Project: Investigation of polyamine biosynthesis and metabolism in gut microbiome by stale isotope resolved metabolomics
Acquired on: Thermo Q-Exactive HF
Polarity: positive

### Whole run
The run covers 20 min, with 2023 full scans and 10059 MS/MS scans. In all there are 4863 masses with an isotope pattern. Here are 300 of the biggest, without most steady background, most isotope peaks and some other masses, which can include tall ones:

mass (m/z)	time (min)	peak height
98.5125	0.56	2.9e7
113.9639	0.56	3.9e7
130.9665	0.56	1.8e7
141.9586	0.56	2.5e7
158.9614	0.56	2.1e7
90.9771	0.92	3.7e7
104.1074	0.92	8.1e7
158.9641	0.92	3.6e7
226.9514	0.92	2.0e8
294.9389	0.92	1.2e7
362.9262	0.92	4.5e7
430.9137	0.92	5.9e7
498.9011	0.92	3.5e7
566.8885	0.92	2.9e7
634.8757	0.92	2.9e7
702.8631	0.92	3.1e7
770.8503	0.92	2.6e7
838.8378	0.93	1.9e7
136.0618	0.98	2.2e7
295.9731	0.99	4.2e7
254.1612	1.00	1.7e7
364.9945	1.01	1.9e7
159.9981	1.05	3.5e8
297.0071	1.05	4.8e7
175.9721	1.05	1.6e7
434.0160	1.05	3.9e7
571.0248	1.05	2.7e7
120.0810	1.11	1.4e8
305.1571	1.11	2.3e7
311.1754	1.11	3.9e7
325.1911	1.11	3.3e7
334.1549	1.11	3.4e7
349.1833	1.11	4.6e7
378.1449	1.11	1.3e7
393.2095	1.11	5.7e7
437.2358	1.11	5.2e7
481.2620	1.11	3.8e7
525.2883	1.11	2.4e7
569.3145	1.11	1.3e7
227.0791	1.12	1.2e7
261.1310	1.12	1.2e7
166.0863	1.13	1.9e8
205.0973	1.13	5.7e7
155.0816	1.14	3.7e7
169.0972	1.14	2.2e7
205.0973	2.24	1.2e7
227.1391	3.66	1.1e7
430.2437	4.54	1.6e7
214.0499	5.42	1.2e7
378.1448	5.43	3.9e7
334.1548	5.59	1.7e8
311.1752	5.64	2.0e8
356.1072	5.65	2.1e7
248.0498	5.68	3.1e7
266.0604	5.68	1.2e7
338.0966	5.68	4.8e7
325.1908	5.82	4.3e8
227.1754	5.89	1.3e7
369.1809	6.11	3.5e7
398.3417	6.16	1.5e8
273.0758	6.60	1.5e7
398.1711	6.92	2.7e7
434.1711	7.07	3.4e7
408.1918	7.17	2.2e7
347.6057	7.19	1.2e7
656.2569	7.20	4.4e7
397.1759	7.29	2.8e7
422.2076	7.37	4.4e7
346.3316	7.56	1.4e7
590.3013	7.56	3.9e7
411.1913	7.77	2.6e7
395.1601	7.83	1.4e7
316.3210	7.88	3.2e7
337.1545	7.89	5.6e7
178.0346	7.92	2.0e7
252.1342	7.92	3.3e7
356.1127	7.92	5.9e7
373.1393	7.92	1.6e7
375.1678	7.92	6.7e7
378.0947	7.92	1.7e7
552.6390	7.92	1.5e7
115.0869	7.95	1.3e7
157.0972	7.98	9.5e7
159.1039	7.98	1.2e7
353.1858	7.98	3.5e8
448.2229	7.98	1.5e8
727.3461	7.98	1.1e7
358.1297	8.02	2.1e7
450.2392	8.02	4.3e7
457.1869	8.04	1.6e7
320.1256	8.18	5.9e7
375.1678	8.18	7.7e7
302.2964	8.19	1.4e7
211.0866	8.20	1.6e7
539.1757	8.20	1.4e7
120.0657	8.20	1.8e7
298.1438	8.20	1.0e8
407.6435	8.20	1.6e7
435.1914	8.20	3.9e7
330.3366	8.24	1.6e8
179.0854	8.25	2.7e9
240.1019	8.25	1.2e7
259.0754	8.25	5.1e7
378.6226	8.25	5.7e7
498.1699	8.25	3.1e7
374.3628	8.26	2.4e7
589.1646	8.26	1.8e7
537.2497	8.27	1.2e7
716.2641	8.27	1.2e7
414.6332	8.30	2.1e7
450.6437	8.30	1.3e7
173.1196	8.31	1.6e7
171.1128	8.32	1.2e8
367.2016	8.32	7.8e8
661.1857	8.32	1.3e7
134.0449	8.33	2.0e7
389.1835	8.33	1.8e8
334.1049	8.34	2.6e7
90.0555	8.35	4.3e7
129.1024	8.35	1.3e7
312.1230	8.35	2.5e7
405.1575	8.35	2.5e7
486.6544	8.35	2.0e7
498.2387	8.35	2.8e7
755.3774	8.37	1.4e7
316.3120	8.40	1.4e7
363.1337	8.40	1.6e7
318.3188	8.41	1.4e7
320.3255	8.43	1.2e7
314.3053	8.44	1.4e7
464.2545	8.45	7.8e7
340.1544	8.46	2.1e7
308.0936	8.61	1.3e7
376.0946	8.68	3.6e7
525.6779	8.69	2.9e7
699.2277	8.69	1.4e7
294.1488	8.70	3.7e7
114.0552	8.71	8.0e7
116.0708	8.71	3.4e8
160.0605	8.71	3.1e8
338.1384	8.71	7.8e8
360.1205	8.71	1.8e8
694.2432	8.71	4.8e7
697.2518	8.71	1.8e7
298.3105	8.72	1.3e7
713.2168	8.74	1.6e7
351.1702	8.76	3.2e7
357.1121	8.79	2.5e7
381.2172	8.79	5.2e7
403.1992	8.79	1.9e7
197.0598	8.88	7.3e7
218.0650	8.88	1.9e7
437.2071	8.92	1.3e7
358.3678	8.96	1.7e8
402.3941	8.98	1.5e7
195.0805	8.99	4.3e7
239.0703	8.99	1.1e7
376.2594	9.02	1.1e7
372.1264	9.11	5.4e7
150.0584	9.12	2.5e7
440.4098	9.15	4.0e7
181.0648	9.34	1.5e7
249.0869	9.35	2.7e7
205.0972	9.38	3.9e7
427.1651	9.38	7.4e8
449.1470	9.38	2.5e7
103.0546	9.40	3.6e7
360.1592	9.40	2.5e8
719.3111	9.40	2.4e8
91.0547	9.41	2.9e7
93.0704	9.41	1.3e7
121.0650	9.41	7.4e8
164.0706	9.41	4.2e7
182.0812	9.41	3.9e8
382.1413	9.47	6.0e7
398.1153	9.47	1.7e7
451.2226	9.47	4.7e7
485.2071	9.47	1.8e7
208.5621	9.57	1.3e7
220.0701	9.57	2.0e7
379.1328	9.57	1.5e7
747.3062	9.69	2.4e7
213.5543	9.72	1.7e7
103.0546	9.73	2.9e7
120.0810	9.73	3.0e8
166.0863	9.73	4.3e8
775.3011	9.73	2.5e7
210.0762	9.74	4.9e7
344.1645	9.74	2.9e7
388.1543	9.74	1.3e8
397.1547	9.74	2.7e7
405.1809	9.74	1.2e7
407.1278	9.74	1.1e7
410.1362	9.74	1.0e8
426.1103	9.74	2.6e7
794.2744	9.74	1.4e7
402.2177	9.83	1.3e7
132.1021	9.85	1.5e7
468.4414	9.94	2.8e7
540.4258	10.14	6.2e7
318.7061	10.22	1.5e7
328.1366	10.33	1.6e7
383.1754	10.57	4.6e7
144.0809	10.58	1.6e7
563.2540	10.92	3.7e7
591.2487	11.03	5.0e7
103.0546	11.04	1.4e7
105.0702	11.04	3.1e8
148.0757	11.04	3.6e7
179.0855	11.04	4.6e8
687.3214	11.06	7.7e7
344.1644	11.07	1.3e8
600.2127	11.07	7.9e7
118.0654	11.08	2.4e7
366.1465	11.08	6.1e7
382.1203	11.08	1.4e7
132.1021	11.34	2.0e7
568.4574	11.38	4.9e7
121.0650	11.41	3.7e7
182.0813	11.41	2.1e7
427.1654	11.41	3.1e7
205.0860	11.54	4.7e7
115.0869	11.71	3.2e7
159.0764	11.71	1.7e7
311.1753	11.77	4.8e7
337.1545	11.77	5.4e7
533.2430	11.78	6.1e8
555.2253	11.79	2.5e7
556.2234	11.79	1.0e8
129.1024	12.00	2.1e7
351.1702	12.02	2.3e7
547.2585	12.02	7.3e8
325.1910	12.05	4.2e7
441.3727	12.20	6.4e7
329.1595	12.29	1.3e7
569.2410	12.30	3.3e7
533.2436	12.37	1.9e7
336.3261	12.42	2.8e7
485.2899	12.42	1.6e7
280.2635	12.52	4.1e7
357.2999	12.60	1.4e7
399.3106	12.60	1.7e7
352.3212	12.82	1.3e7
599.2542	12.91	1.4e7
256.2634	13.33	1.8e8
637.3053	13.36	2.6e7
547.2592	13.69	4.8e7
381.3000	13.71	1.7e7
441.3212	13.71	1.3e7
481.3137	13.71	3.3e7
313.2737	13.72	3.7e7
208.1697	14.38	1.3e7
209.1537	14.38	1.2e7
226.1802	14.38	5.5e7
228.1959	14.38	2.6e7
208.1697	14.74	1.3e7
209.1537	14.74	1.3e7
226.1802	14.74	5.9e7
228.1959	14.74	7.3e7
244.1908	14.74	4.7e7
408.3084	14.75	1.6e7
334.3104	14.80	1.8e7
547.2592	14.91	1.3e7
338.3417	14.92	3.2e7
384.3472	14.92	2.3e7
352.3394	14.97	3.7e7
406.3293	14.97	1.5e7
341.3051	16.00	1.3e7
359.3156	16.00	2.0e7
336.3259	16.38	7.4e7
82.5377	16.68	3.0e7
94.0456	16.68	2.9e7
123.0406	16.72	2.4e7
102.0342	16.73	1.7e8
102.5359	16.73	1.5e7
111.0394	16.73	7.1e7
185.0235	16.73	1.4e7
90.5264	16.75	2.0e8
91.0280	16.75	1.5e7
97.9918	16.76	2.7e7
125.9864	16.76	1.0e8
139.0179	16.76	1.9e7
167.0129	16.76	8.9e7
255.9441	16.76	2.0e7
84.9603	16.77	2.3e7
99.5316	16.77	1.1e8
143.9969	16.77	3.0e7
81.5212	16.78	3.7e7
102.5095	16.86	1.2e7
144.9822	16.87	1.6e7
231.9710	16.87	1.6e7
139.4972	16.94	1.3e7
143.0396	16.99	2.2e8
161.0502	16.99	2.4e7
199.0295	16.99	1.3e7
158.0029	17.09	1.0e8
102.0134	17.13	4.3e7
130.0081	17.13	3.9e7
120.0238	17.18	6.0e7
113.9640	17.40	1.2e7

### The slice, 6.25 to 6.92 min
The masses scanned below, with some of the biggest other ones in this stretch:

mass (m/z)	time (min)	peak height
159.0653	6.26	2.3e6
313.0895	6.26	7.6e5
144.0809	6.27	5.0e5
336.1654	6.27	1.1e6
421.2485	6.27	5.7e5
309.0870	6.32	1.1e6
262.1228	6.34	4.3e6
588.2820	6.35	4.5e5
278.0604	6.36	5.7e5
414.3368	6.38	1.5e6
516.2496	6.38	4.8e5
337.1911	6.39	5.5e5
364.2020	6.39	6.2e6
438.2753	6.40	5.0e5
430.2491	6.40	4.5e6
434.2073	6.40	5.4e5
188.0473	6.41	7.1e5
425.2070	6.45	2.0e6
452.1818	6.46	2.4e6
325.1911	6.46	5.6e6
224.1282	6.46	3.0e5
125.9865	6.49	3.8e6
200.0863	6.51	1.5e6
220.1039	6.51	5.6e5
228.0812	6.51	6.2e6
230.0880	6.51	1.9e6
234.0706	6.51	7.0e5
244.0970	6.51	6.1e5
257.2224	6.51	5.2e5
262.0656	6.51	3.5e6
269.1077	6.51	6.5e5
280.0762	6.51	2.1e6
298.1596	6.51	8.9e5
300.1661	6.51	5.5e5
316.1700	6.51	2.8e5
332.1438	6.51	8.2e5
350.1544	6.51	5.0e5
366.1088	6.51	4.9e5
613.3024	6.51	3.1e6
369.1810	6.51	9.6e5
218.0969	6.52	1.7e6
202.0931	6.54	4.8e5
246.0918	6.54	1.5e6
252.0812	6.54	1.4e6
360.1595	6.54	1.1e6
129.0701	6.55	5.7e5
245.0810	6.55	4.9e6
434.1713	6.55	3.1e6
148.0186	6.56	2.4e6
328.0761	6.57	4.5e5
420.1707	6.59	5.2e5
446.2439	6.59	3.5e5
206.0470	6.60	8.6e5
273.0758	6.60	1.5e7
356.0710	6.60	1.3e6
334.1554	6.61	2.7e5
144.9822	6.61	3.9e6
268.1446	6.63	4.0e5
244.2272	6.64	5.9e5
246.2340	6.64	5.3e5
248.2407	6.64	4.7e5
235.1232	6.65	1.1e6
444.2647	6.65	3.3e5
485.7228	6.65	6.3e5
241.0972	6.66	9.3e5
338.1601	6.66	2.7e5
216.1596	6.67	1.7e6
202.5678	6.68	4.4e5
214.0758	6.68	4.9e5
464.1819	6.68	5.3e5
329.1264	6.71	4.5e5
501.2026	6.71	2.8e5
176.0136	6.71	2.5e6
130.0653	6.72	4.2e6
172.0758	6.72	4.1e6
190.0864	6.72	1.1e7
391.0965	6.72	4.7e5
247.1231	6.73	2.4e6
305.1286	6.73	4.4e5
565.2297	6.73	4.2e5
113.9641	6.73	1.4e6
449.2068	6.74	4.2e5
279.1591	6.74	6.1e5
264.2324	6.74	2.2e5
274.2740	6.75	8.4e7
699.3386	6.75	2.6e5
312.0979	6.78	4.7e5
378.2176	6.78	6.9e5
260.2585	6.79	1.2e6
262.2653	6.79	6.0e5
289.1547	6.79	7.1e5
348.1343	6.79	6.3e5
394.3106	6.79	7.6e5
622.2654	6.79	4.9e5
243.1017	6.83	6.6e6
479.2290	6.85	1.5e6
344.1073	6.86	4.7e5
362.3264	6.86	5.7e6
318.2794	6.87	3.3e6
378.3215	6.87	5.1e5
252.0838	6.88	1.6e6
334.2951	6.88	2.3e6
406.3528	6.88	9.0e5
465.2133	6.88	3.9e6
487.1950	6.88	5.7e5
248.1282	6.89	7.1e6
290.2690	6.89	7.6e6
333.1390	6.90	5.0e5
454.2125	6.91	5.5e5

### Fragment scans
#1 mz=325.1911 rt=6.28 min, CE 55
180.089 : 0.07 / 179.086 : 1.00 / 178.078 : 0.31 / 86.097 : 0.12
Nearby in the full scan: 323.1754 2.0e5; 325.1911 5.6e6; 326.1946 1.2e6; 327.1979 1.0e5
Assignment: Composition C20H25N2O2+; not identified further. Likely class: Fluorenes.
Peaks: 179.086: C14H11+ loss of C6H14N2O2; 178.078: C14H10+•; 86.097: C5H12N+

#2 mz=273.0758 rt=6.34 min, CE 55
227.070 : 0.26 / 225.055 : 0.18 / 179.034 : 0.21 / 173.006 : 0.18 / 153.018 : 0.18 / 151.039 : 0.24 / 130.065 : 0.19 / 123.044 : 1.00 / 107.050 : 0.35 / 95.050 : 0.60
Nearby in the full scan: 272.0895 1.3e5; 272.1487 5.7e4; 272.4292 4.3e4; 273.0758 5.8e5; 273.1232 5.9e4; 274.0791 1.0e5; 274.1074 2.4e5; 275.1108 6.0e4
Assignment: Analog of Dihydrodaidzein (O=C1c2ccc(O)cc2OCC1c1ccc(O)cc1); mass difference +15.9949, +O. Likely C15H12O5, observed as [M+H]+. The scaffold is a hypothesis.
Peaks: 227.070: C14H11O3+ loss of CH2O2; 179.034: C9H7O4+ loss of C6H6O; 153.018: C7H5O4+ loss of C8H8O; 151.039: C8H7O3+ loss of C7H6O2; 123.044: C7H7O2+ loss of C8H6O3; 107.050: C7H7O+ loss of C8H6O4; 95.050: C6H7O+ loss of C9H6O4

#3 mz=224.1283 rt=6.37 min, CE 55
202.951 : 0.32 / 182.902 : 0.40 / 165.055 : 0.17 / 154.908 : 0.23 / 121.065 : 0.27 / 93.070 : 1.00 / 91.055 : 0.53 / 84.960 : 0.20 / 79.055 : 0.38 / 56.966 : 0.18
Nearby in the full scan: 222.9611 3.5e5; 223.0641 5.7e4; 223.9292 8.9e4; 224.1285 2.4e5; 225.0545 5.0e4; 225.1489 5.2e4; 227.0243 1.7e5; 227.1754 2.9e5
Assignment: Composition C12H18NO3+; not identified further.
Peaks: 165.055: C9H9O3+ loss of C3H9N; 121.065: C8H9O+ loss of C4H9NO2; 93.070: C7H9+ loss of C5H9NO3; 91.055: C7H7+ loss of C5H11NO3; 79.055: C6H7+ loss of C6H11NO3

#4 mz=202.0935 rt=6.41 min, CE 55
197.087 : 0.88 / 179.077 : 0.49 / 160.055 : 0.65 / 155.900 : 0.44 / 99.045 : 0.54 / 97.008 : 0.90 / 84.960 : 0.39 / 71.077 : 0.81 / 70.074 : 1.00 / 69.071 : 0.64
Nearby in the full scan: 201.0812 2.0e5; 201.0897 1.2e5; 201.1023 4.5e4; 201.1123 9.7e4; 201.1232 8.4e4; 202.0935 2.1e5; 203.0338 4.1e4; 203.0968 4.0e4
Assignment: Formula: undetermined. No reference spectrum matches.

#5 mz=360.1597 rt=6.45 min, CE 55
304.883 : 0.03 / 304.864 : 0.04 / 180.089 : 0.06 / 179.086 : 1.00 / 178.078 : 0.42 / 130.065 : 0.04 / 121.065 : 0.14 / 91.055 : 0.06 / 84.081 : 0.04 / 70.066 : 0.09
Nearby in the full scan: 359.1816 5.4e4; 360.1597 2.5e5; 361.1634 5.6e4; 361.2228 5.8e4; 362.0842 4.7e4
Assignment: Composition C23H22NO3+; not identified further. Likely class: Fluorenes.
Peaks: 179.086: C14H11+ loss of C9H11NO3; 178.078: C14H10+•; 130.065: C9H8N+; 121.065: C8H9O+; 91.055: C7H7+; 70.066: C4H8N+

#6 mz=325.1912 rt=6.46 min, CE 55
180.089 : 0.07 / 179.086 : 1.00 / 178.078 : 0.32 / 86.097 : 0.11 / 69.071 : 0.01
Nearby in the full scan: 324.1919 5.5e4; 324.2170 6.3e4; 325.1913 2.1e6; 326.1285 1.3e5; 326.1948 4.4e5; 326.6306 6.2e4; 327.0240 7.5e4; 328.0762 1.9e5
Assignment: Composition C20H25N2O2+; not identified further. Likely class: Fluorenes.
Peaks: 179.086: C14H11+ loss of C6H14N2O2; 178.078: C14H10+•; 86.097: C5H12N+

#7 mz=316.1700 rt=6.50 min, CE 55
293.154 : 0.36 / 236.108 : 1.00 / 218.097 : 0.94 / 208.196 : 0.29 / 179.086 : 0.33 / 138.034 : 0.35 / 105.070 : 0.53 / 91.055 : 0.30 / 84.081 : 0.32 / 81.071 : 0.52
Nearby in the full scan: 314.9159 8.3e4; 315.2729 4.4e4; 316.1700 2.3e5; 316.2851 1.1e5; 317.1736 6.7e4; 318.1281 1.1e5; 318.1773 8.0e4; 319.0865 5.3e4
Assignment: Tentative formulas, best first: C22H22NO+ 0.74. If C22H22NO+: fragments: 236.108 C16H14NO+, 218.097 C16H12N+, 179.086 C14H11+, 105.070 C8H9+, 91.055 C7H7+, 84.081 C5H10N+, 81.071 C6H9+. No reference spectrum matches.

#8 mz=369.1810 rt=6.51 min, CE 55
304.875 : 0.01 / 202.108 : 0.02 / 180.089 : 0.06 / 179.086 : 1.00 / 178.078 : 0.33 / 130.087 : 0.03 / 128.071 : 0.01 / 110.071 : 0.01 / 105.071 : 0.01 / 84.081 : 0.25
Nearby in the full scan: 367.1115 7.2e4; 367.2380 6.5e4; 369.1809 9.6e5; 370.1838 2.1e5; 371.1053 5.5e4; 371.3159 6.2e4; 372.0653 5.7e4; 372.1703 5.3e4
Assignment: C21H25N2O4+; most likely C21H24N2O4 as [M+H]+. No structure assigned. Likely class: Fluorenes.
Peaks: 179.086: C14H11+ loss of C7H14N2O4; 178.078: C14H10+•; 84.081: C5H10N+

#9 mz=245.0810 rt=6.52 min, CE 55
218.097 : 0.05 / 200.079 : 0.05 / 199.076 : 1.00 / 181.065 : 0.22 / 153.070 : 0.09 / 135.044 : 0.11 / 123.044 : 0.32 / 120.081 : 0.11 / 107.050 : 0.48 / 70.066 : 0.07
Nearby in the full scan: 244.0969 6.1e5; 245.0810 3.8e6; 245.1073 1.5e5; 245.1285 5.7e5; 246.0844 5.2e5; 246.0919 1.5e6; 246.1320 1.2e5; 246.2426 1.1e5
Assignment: Tentative: piceatannol (C14H12O4, [M+H]+), c1(O)cc(C=Cc2cc(O)cc(O)c2)ccc1O, or a close isomer. Compound class: Phenylpropanoids and polyketides / Stilbenes.
Peaks: 199.076: C13H11O2+ loss of CH2O2; 181.065: C13H9O+ loss of CH2O2 + H2O; 153.070: C12H9+ loss of C2H4O4; 135.044: C8H7O2+ loss of C6H6O2; 123.044: C7H7O2+ loss of C7H6O2; 107.050: C7H7O+ loss of C7H6O3

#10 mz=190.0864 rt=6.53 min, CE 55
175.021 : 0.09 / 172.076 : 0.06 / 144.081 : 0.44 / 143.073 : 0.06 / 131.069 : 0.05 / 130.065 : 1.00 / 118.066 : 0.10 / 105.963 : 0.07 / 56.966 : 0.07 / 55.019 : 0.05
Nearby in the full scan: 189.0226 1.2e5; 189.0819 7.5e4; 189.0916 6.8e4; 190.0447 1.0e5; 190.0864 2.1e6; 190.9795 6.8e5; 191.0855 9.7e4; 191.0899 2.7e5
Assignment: C11H12NO2+; most likely C11H11NO2 as [M+H]+. No structure assigned.
Candidates for C11H11NO2 [M+H]+, with the chance of each: 0.12 2-hydroxy-3-(1H-indol-3-yl)propanal, O=CC(O)Cc1c[nH]c2ccccc12; 0.88 other
Peaks: 172.076: C11H10NO+ loss of H2O; 144.081: C10H10N+ loss of CH2O2; 130.065: C9H8N+ loss of C2H4O2; 118.066: C8H8N+ loss of C3H4O2; 55.019: C3H3O+ loss of C8H9NO

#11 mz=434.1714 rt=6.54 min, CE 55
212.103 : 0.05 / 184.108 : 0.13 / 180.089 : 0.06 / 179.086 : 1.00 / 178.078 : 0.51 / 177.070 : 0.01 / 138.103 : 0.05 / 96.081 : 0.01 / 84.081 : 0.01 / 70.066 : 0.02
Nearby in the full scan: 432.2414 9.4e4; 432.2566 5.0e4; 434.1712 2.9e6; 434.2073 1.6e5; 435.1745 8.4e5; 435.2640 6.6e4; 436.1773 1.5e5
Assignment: Best ion formula, uncertain: C24H24N3O5+.
Peaks: 212.103: C9H14N3O3+; 184.108: C8H14N3O2+; 179.086: C14H11+; 178.078: C14H10+•; 138.103: C7H12N3+

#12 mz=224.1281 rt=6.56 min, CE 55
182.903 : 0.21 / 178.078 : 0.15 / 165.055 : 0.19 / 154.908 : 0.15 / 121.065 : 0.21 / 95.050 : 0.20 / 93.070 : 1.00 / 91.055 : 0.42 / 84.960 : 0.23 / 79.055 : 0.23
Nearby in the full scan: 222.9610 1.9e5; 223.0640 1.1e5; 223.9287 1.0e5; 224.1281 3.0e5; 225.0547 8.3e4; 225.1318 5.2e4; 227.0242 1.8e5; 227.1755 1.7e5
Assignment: Composition C12H18NO3+; not identified further.
Candidates for C12H18NO3 [M]+, with the chance of each: 0.10 tyrosine betaine, C[N+](C)(C)C(Cc1ccc(O)cc1)C(=O)O; 0.05 C[N+](C)(C)CC(OC(=O)O)c1ccccc1 (in silico); 0.85 other
Peaks: 165.055: C9H9O3+ loss of C3H9N; 121.065: C8H9O+ loss of C4H9NO2; 95.050: C6H7O+ loss of C6H11NO2; 93.070: C7H9+ loss of C5H9NO3; 91.055: C7H7+ loss of C5H11NO3; 79.055: C6H7+ loss of C6H11NO3

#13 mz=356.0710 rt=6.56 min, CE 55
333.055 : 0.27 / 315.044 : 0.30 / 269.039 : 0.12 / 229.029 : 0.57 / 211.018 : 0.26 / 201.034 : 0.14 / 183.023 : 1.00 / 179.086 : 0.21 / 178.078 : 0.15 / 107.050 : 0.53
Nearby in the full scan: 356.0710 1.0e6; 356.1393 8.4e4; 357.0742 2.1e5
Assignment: Fragments with one fitting formula: 107.050 C7H7O+. Formula: undetermined. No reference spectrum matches.

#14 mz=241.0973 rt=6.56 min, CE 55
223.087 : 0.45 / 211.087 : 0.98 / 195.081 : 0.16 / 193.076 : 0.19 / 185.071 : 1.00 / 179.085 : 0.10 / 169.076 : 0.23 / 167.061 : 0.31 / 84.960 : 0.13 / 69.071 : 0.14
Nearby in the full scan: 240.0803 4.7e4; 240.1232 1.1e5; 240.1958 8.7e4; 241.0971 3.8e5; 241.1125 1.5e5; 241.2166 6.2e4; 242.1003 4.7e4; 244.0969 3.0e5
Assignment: C14H13N2O2+; most likely C14H12N2O2 as [M+H]+. No structure assigned.
Candidates for C14H12N2O2 [M+H]+, with the chance of each: 0.18 3-hydroxy-1-(9H-pyrido[3,4-b]indol-1-yl)propan-1-one, O=C(CCO)c1nccc2c1[nH]c1ccccc12 (in silico); 0.82 other
Peaks: 223.087: C14H11N2O+ loss of H2O; 211.087: C13H11N2O+ loss of CH2O; 193.076: C13H9N2+ loss of CH4O2; 185.071: C11H9N2O+ loss of C3H4O; 169.076: C11H9N2+ loss of C3H4O2; 167.061: C11H7N2+ loss of C3H6O2

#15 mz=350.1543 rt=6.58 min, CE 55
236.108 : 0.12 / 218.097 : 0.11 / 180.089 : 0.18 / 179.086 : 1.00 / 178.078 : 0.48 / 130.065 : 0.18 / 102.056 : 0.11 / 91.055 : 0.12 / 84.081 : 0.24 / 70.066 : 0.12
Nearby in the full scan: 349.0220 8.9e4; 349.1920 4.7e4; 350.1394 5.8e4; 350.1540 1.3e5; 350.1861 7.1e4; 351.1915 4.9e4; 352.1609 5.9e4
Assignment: Fragments with one fitting formula: 130.065 C9H8N+, 102.056 C4H8NO2+, 91.055 C7H7+, 84.081 C5H10N+, 70.066 C4H8N+. Possible markers: 130.065 (indole methylene), 84.081 (lysine or pipecolate immonium). Formula: undetermined. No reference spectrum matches.

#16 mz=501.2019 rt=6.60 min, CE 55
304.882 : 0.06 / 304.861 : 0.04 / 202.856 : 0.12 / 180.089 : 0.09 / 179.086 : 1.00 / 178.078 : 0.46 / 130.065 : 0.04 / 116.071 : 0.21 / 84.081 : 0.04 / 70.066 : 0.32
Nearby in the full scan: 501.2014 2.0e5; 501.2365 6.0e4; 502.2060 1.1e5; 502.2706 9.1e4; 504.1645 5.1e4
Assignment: C29H29N2O6+; most likely C29H28N2O6 as [M+H]+. No structure assigned. Likely class: Carboxylic acids and derivatives.
Candidates for C29H28N2O6 [M+H]+, with the chance of each: 0.19 O=C(NC(Cc1ccc(O)cc1)C(=O)N1CCCC1C(=O)O)OCC1c2ccccc2-c2ccccc21 (in silico); 0.81 other
Peaks: 179.086: C14H11+; 178.078: C14H10+•; 116.071: C5H10NO2+; 84.081: C5H10N+; 70.066: C4H8N+

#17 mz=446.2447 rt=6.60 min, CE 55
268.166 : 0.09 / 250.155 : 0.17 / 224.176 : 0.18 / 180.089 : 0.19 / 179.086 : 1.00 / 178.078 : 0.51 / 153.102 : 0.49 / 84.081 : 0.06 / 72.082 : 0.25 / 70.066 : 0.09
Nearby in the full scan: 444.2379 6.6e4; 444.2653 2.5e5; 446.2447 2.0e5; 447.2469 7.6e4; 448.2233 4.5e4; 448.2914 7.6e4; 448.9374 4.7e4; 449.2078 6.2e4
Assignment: Fragments with one fitting formula: 153.102 C8H13N2O+, 84.081 C5H10N+, 72.082 C4H10N+. Formula: undetermined. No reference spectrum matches.

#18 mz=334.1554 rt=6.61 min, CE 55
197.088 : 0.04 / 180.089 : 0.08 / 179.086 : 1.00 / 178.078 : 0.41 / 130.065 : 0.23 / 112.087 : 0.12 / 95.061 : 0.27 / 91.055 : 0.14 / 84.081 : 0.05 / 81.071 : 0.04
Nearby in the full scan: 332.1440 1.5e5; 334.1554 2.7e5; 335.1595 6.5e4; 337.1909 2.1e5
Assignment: Best ion formula, uncertain: C20H20N3O2+.
Candidates for C20H19N3O2 [M+H]+, with the chance of each: 0.45 O=C(NCCc1cnc[nH]1)OCC1c2ccccc2-c2ccccc21; 0.55 other
Peaks: 179.086: C14H11+ loss of C6H9N3O2; 178.078: C14H10+•; 130.065: C9H8N+; 112.087: C5H10N3+; 95.061: C5H7N2+; 91.055: C7H7+; 84.081: C5H10N+; 81.071: C6H9+

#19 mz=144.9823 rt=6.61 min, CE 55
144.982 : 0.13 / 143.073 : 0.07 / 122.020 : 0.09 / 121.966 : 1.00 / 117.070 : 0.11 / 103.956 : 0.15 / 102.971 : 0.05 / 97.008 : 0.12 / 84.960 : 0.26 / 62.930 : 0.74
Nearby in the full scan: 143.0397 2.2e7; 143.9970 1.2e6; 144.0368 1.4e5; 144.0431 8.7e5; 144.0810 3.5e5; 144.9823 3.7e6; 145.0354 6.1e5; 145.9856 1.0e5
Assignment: Reads as inorganic or metal-containing ion.

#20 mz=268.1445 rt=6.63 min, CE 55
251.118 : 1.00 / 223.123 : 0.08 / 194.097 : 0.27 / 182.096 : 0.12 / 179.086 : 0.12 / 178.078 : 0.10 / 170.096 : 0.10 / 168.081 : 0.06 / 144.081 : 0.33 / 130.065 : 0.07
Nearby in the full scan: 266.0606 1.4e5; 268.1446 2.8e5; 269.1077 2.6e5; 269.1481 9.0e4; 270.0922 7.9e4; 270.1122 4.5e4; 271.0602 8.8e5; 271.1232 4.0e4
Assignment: C16H18N3O+; most likely C16H17N3O as [M+H]+. No structure assigned.
Candidates for C16H17N3O [M+H]+, with the chance of each: 0.05 NC(=O)C1=CN2CCc3c([nH]c4ccccc34)C2CC1 (in silico); 0.05 CN1CC(C(N)=O)=CC2c3cccc4[nH]cc(c34)CC21; 0.90 other
Peaks: 251.118: C16H15N2O+ loss of NH3; 194.097: C14H12N+ loss of C2H6N2O; 182.096: C13H12N+ loss of C3H6N2O; 179.086: C14H11+ loss of C2H7N3O; 170.096: C12H12N+ loss of C4H6N2O; 168.081: C12H10N+ loss of C4H8N2O; 144.081: C10H10N+ loss of C6H8N2O; 130.065: C9H8N+ loss of C7H10N2O

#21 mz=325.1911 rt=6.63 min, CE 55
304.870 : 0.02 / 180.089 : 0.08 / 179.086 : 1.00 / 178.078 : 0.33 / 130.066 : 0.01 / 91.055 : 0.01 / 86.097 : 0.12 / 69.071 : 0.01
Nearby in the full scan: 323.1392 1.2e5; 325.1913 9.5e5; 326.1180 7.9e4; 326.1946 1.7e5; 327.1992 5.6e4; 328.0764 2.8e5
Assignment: Composition C20H25N2O2+; not identified further. Likely class: Fluorenes.
Peaks: 179.086: C14H11+ loss of C6H14N2O2; 178.078: C14H10+•; 86.097: C5H12N+

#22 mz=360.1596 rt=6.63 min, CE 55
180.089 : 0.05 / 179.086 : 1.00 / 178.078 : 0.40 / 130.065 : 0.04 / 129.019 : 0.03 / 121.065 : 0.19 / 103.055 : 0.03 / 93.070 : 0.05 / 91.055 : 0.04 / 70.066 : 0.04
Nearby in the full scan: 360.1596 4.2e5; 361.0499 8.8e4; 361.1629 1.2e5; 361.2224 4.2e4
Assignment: Composition C23H22NO3+; not identified further. Likely class: Fluorenes.
Peaks: 179.086: C14H11+ loss of C9H11NO3; 178.078: C14H10+•; 121.065: C8H9O+; 93.070: C7H9+; 91.055: C7H7+

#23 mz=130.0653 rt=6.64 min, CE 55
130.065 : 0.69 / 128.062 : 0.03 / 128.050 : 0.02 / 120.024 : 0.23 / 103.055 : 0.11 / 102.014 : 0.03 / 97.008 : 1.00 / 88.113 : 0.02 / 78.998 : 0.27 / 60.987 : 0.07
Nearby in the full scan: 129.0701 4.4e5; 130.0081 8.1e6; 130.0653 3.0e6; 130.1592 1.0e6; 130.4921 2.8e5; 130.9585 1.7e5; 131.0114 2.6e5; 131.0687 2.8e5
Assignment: Comes out with scan 10, which has this ion among its fragments, so it may be a piece formed before the scan. Going by this scan only: Composition C9H8N+; not identified further. Much of the strong signal is not assigned to this ion. The spectrum may be mixed.

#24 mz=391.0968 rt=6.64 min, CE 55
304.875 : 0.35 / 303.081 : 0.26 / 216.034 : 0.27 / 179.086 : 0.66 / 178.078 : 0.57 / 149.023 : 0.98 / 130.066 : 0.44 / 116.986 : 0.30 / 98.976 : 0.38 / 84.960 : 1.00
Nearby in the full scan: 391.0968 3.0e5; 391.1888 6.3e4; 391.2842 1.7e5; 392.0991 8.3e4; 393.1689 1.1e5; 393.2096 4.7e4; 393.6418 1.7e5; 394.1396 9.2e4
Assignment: Fragments with one fitting formula: 149.023 C8H5O3+, 130.066 C9H8N+. Possible markers: 149.023 (phthalate), 130.066 (indole methylene). Formula: undetermined. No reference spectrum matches.

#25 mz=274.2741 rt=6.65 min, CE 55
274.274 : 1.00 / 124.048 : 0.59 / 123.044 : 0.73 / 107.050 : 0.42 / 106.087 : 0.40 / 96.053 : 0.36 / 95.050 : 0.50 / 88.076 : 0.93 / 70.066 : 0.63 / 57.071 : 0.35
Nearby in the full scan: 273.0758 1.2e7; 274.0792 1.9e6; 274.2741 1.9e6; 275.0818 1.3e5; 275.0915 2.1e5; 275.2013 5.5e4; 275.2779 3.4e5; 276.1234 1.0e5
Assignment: Composition C16H36NO2+; not identified further. The spectrum may be mixed.

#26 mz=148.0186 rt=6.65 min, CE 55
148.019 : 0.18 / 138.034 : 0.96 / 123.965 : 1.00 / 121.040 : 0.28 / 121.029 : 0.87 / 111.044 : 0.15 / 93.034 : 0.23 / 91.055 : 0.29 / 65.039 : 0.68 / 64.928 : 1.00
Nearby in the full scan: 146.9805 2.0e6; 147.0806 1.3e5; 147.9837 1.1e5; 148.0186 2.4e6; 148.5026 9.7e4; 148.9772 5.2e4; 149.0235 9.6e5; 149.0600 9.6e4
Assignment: Formula: undetermined. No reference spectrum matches.

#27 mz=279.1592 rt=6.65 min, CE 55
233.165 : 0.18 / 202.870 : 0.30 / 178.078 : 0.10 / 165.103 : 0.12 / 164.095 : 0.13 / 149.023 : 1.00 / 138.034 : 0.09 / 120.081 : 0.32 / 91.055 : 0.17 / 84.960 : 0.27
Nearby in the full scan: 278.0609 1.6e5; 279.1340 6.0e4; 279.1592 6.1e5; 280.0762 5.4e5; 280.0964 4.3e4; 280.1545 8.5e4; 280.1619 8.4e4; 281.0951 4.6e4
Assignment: Fragments with one fitting formula: 149.023 C8H5O3+, 120.081 C8H10N+, 91.055 C7H7+. Possible markers: 149.023 (phthalate), 120.081 (phenylalanine immonium), 91.055 (benzyl or tropylium). Formula: undetermined. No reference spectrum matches.

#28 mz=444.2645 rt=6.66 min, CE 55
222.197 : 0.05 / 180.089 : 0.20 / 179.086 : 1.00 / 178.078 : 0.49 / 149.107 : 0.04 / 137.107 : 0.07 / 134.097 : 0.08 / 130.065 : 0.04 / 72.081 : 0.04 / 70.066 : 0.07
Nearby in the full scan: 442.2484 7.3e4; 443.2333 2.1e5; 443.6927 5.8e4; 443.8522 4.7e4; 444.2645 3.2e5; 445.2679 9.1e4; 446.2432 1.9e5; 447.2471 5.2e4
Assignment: Tentative formulas, best first: C28H34N3O2+ 0.76. Top candidate: [M+H]+ of C28H33N3O2. If C28H34N3O2+: assigned product ions: 222.197 C13H24N3+, 179.086 C14H11+, 137.107 C8H13N2+, 134.097 C9H12N+, 72.081 C4H10N+, 70.066 C4H8N+. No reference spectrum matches.

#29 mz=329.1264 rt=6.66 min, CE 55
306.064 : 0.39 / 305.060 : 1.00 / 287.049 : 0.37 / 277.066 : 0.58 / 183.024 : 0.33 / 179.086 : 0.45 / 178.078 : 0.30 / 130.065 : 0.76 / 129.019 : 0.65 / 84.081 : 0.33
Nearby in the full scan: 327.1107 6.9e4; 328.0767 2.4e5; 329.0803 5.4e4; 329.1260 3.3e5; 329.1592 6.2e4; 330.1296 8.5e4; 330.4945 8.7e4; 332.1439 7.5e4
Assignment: Fragments with one fitting formula: 130.065 C9H8N+, 129.019 C5H5O4+, 84.081 C5H10N+. Possible markers: 130.065 (indole methylene), 84.081 (lysine or pipecolate immonium). Formula: undetermined. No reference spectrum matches.

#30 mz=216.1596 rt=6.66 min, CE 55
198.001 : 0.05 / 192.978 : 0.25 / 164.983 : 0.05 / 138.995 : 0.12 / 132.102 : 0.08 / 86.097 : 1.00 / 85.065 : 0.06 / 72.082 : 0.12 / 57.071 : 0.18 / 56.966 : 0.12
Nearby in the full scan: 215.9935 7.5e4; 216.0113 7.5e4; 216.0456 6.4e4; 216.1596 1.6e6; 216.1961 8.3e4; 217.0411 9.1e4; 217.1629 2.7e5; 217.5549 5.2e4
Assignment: C11H22NO3+; most likely C11H21NO3 as [M+H]+. No structure assigned. Likely class: Carboxylic acids and derivatives.
Peaks: 132.102: C6H14NO2+ loss of C5H8O; 86.097: C5H12N+ loss of C6H10O3; 85.065: C5H9O+ loss of C6H13NO2; 72.082: C4H10N+ loss of C7H12O3; 57.071: C4H9+ loss of C7H13NO3

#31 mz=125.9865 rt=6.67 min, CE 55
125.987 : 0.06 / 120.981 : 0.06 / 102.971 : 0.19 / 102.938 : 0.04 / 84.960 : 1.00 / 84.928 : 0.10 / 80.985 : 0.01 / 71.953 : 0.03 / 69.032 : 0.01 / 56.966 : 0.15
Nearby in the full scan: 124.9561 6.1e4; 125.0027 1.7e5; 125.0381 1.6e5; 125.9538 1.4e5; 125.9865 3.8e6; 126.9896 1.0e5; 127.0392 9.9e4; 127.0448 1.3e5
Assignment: Likely calcium adduct ion: CaC3H4NO2+.

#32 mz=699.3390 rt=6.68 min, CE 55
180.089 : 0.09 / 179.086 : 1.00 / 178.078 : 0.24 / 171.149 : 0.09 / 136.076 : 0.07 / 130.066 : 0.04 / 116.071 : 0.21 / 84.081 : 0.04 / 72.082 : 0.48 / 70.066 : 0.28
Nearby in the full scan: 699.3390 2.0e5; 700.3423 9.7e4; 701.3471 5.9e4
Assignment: Fragments with one fitting formula: 171.149 C9H19N2O+, 136.076 C8H10NO+, 116.071 C5H10NO2+. Formula: undetermined. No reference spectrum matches.

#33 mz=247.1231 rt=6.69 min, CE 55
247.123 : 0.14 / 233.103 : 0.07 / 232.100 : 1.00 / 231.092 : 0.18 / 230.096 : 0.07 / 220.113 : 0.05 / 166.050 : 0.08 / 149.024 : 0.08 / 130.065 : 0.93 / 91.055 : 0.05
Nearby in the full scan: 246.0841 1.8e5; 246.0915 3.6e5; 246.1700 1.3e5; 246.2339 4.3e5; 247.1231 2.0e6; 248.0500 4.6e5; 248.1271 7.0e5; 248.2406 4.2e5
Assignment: C17H15N2+; most likely C17H14N2 as [M+H]+. No structure assigned. Likely class: Indoles and derivatives.
Candidates for C17H14N2 [M+H]+, with the chance of each: 0.13 3-(1H-indol-3-yl)-2-methyl-1H-indole, Cc1[nH]c2ccccc2c1-c1c[nH]c2ccccc12; 0.03 2-(1H-indol-2-yl)-3-methyl-1H-indole, Cc1c(-c2cc3ccccc3[nH]2)[nH]c2ccccc12; 0.03 3-(1H-indol-3-yl)-7-methyl-1H-indole, Cc1cccc2c(-c3c[nH]c4ccccc34)c[nH]c12; 0.81 other
Peaks: 247.123: C17H15N2+ precursor; 232.100: C16H12N2+•; 231.092: C16H11N2+ loss of CH4; 230.096: C17H12N+ loss of NH3; 220.113: C16H14N+ loss of HCN; 130.065: C9H8N+ loss of C8H7N; 91.055: C7H7+ loss of C10H8N2

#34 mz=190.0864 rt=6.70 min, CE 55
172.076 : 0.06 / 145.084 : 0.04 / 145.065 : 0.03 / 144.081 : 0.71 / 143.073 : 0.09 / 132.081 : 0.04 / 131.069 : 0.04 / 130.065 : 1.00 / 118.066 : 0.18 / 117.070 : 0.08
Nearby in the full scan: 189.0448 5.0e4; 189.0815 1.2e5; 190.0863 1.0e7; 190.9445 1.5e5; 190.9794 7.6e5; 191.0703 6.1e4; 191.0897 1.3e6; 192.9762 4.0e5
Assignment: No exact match. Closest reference: 2-hydroxy-3-(1H-indol-3-yl)butanoic acid, CC(c1c[nH]c2ccccc12)C(O)C(=O)O ([M+H]+ 220.0968), shifted by -30.0106 (-CH2O). So [M+H]+ of C11H11NO2. The scaffold is a hypothesis.
Peaks: 172.076: C11H10NO+ loss of H2O; 144.081: C10H10N+ loss of CH2O2; 132.081: C9H10N+ loss of C2H2O2; 130.065: C9H8N+ loss of C2H4O2; 118.066: C8H8N+ loss of C3H4O2

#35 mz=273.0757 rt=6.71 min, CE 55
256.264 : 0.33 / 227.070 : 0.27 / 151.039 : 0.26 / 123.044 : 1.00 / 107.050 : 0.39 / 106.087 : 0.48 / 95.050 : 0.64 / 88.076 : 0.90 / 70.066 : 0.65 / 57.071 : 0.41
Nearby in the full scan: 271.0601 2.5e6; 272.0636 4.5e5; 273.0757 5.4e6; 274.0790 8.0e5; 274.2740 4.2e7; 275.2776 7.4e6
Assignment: Precursor loses CH2O2 to 227.070. Fragments with one fitting formula: 151.039 C8H7O3+, 123.044 C7H7O2+, 107.050 C7H7O+, 106.087 C4H12NO2+, 95.050 C6H7O+, 88.076 C4H10NO+, 70.066 C4H8N+. Possible markers: 70.066 (proline immonium). Formula: undetermined. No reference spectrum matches.

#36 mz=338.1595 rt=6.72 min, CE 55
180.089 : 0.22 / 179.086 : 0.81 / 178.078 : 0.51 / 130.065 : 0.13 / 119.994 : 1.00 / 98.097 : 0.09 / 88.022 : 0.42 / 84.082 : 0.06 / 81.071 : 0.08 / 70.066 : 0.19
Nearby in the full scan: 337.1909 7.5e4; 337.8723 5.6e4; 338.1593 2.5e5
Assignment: Fragments with one fitting formula: 130.065 C9H8N+, 98.097 C6H12N+, 84.082 C5H10N+, 81.071 C6H9+, 70.066 C4H8N+. Possible markers: 70.066 (proline immonium). Formula: undetermined. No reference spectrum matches.

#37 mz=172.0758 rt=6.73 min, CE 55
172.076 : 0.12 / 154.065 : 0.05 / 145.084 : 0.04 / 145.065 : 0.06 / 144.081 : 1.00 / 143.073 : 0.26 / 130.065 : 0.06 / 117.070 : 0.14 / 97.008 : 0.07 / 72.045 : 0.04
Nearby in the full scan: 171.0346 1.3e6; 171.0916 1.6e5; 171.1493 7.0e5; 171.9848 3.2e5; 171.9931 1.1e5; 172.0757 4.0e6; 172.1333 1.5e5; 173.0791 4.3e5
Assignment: This mass peaks at the same time as that of scan 10, and together they fit one molecule, C11H11NO2, as [M+H]+ there and [M+H-H2O]+ here. That would make the ion C11H10NO+.
Candidates for C11H9NO [M+H]+, with the chance of each: 0.34 2-(1H-indol-3-yl)prop-2-enal, C=C(C=O)c1c[nH]c2ccccc12; 0.66 other
Peaks: 172.076: C11H10NO+ precursor; 154.065: C11H8N+ loss of H2O; 145.065: C10H9O+ loss of HCN; 144.081: C10H10N+ loss of CO; 143.073: C10H9N+•; 130.065: C9H8N+ loss of C2H2O; 117.070: C9H9+ loss of C2HNO

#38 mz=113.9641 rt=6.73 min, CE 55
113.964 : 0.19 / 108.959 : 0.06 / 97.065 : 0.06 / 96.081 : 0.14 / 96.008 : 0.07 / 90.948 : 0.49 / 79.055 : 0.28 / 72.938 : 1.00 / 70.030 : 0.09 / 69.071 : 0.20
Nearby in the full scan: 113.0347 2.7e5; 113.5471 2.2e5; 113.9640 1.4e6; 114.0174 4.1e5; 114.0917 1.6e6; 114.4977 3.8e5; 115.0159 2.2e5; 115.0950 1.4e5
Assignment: Likely iron adduct ion: FeC2H4NO+. The spectrum may be mixed.

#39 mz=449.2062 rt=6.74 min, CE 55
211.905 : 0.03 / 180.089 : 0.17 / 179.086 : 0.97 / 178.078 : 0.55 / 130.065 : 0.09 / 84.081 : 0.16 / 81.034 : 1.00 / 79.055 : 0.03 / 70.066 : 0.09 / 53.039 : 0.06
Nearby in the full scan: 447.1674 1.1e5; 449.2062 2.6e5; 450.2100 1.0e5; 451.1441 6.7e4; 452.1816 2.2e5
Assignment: Fragments with one fitting formula: 130.065 C9H8N+, 84.081 C5H10N+, 81.034 C5H5O+, 70.066 C4H8N+. Possible markers: 84.081 (lysine or pipecolate immonium). Tentative formulas, best first: C18H33N4O7S+ 0.09. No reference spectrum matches.

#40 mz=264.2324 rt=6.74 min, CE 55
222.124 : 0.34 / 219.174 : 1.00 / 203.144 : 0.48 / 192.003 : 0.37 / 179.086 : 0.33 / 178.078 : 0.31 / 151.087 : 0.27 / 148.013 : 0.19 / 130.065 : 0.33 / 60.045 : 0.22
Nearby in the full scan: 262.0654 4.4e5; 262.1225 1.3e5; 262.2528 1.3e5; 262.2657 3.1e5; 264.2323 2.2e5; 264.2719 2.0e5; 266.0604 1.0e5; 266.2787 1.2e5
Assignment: Precursor loses C2H7N to 219.174. Formula: undetermined. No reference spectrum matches.

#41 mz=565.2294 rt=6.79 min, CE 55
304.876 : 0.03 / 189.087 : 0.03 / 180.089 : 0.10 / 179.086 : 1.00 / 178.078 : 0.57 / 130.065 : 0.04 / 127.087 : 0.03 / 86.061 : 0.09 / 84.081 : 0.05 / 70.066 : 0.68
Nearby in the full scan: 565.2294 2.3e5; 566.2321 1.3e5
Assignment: Best ion formula, uncertain: C29H33N4O8+.
Peaks: 179.086: C14H11+; 178.078: C14H10+•; 130.065: C9H8N+; 86.061: C4H8NO+; 84.081: C5H10N+; 70.066: C4H8N+

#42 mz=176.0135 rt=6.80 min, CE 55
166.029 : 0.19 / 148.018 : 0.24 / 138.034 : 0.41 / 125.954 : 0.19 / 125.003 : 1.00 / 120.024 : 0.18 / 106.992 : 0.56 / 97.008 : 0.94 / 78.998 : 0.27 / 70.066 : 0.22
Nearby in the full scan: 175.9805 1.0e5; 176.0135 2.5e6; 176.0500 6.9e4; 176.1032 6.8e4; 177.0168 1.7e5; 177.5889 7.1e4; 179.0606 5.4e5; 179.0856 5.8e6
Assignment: Precursor loses CO to 148.018. Formula: undetermined. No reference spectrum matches.

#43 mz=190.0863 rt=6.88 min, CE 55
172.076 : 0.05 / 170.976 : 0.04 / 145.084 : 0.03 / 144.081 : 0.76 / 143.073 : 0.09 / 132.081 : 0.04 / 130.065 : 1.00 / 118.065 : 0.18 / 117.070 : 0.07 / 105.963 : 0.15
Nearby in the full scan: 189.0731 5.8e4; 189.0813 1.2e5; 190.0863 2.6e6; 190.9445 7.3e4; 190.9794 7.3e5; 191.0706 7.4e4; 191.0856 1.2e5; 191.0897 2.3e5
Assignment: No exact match. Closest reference: 2-hydroxy-3-(1H-indol-3-yl)butanoic acid, CC(c1c[nH]c2ccccc12)C(O)C(=O)O ([M+H]+ 220.0968), shifted by -30.0106 (-CH2O). So [M+H]+ of C11H11NO2. The link is tentative.
Peaks: 172.076: C11H10NO+ loss of H2O; 144.081: C10H10N+ loss of CH2O2; 132.081: C9H10N+ loss of C2H2O2; 130.065: C9H8N+ loss of C2H4O2; 118.065: C8H8N+ loss of C3H4O2

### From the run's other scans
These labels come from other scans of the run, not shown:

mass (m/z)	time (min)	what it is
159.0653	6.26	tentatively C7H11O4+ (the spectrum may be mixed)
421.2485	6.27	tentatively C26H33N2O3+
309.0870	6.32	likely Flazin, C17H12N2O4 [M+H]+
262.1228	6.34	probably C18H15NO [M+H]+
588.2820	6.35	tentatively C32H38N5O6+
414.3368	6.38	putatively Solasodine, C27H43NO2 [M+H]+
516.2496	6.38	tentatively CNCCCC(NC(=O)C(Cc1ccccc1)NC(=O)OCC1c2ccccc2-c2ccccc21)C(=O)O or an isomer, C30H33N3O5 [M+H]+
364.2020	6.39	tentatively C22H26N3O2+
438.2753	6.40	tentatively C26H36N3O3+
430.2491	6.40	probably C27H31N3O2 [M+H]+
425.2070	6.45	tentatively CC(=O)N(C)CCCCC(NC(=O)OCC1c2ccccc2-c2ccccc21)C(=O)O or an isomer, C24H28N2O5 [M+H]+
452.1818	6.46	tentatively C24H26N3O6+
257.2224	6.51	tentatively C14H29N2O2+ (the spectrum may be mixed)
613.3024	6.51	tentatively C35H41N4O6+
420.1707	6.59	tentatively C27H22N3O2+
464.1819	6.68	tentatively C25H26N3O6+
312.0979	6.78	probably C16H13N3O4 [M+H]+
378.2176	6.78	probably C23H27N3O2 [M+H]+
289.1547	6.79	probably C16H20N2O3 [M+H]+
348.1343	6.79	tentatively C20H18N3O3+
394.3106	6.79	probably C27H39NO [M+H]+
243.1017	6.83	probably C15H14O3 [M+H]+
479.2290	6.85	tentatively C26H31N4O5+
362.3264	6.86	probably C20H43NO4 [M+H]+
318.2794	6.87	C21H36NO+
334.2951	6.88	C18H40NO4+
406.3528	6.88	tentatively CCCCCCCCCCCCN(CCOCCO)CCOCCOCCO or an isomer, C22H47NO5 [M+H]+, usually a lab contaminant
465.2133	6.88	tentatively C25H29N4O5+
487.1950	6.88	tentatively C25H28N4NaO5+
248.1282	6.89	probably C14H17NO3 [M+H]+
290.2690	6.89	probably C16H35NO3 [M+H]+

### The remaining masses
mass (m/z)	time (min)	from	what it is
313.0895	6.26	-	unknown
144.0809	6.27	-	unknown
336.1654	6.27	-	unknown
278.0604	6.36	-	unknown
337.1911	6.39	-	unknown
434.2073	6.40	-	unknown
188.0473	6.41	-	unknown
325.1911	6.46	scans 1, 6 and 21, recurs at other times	C20H25N2O2+ (perhaps background, or a peak's tail)
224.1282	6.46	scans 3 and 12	C12H18NO3+
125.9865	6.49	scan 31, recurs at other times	probably a calcium adduct ion (perhaps background, or a peak's tail)
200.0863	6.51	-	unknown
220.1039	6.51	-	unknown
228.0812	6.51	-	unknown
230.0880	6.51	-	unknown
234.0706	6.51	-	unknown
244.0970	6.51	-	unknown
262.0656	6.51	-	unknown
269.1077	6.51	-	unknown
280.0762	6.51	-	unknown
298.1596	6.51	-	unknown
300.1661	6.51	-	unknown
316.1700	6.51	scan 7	unknown
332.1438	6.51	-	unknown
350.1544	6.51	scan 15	unknown
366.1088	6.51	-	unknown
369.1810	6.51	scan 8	probably C21H24N2O4 [M+H]+
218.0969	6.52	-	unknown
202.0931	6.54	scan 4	unknown
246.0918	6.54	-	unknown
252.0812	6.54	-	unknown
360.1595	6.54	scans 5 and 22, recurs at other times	C23H22NO3+ (perhaps background, or a peak's tail)
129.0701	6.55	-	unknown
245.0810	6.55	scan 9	tentatively piceatannol or an isomer, C14H12O4 [M+H]+
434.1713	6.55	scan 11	tentatively C24H24N3O5+
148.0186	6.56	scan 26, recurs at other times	unknown (perhaps background, or a peak's tail)
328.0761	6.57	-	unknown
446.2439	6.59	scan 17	unknown
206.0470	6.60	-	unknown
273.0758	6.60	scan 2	probably C15H12O5 [M+H]+
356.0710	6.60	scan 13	unknown
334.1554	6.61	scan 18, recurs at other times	tentatively C20H20N3O2+ (perhaps background, or a peak's tail)
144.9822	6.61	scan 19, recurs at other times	probably an inorganic or metal-containing ion (perhaps background, or a peak's tail)
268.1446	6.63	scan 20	probably C16H17N3O [M+H]+
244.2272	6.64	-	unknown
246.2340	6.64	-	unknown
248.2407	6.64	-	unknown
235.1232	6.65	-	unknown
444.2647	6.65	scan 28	unknown
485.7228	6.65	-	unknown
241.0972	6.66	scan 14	probably C14H12N2O2 [M+H]+
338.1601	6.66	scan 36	unknown
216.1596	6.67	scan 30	probably C11H21NO3 [M+H]+
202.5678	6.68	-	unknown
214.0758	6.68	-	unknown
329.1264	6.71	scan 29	unknown
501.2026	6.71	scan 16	probably C29H28N2O6 [M+H]+
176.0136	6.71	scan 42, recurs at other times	unknown (perhaps background, or a peak's tail)
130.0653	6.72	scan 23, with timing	C9H8N+, probably an in-source fragment of the molecule that gives 190.0864 (C11H11NO2)
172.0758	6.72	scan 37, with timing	probably [M+H-H2O]+ of the molecule that gives 190.0864 (C11H11NO2)
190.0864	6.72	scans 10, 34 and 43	probably C11H11NO2 [M+H]+
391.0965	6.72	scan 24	unknown
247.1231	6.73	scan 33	probably C17H14N2 [M+H]+
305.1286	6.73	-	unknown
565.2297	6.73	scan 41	tentatively C29H33N4O8+
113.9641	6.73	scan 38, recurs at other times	probably an iron adduct ion (perhaps background, or a peak's tail)
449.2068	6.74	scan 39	unknown
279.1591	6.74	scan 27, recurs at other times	unknown (perhaps background, or a peak's tail)
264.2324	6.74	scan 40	unknown
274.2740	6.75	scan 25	probably C16H36NO2+ (the spectrum may be mixed)
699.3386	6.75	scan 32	unknown
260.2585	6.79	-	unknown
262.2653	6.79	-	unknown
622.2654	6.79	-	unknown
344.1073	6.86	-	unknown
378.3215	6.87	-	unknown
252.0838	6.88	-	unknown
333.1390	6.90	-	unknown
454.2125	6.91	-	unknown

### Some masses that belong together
- At 6.72 min, 3 masses probably come from one molecule, C11H11NO2: 190.0864 [M+H]+, 172.0758 [M+H-H2O]+ and 130.0653 fragment.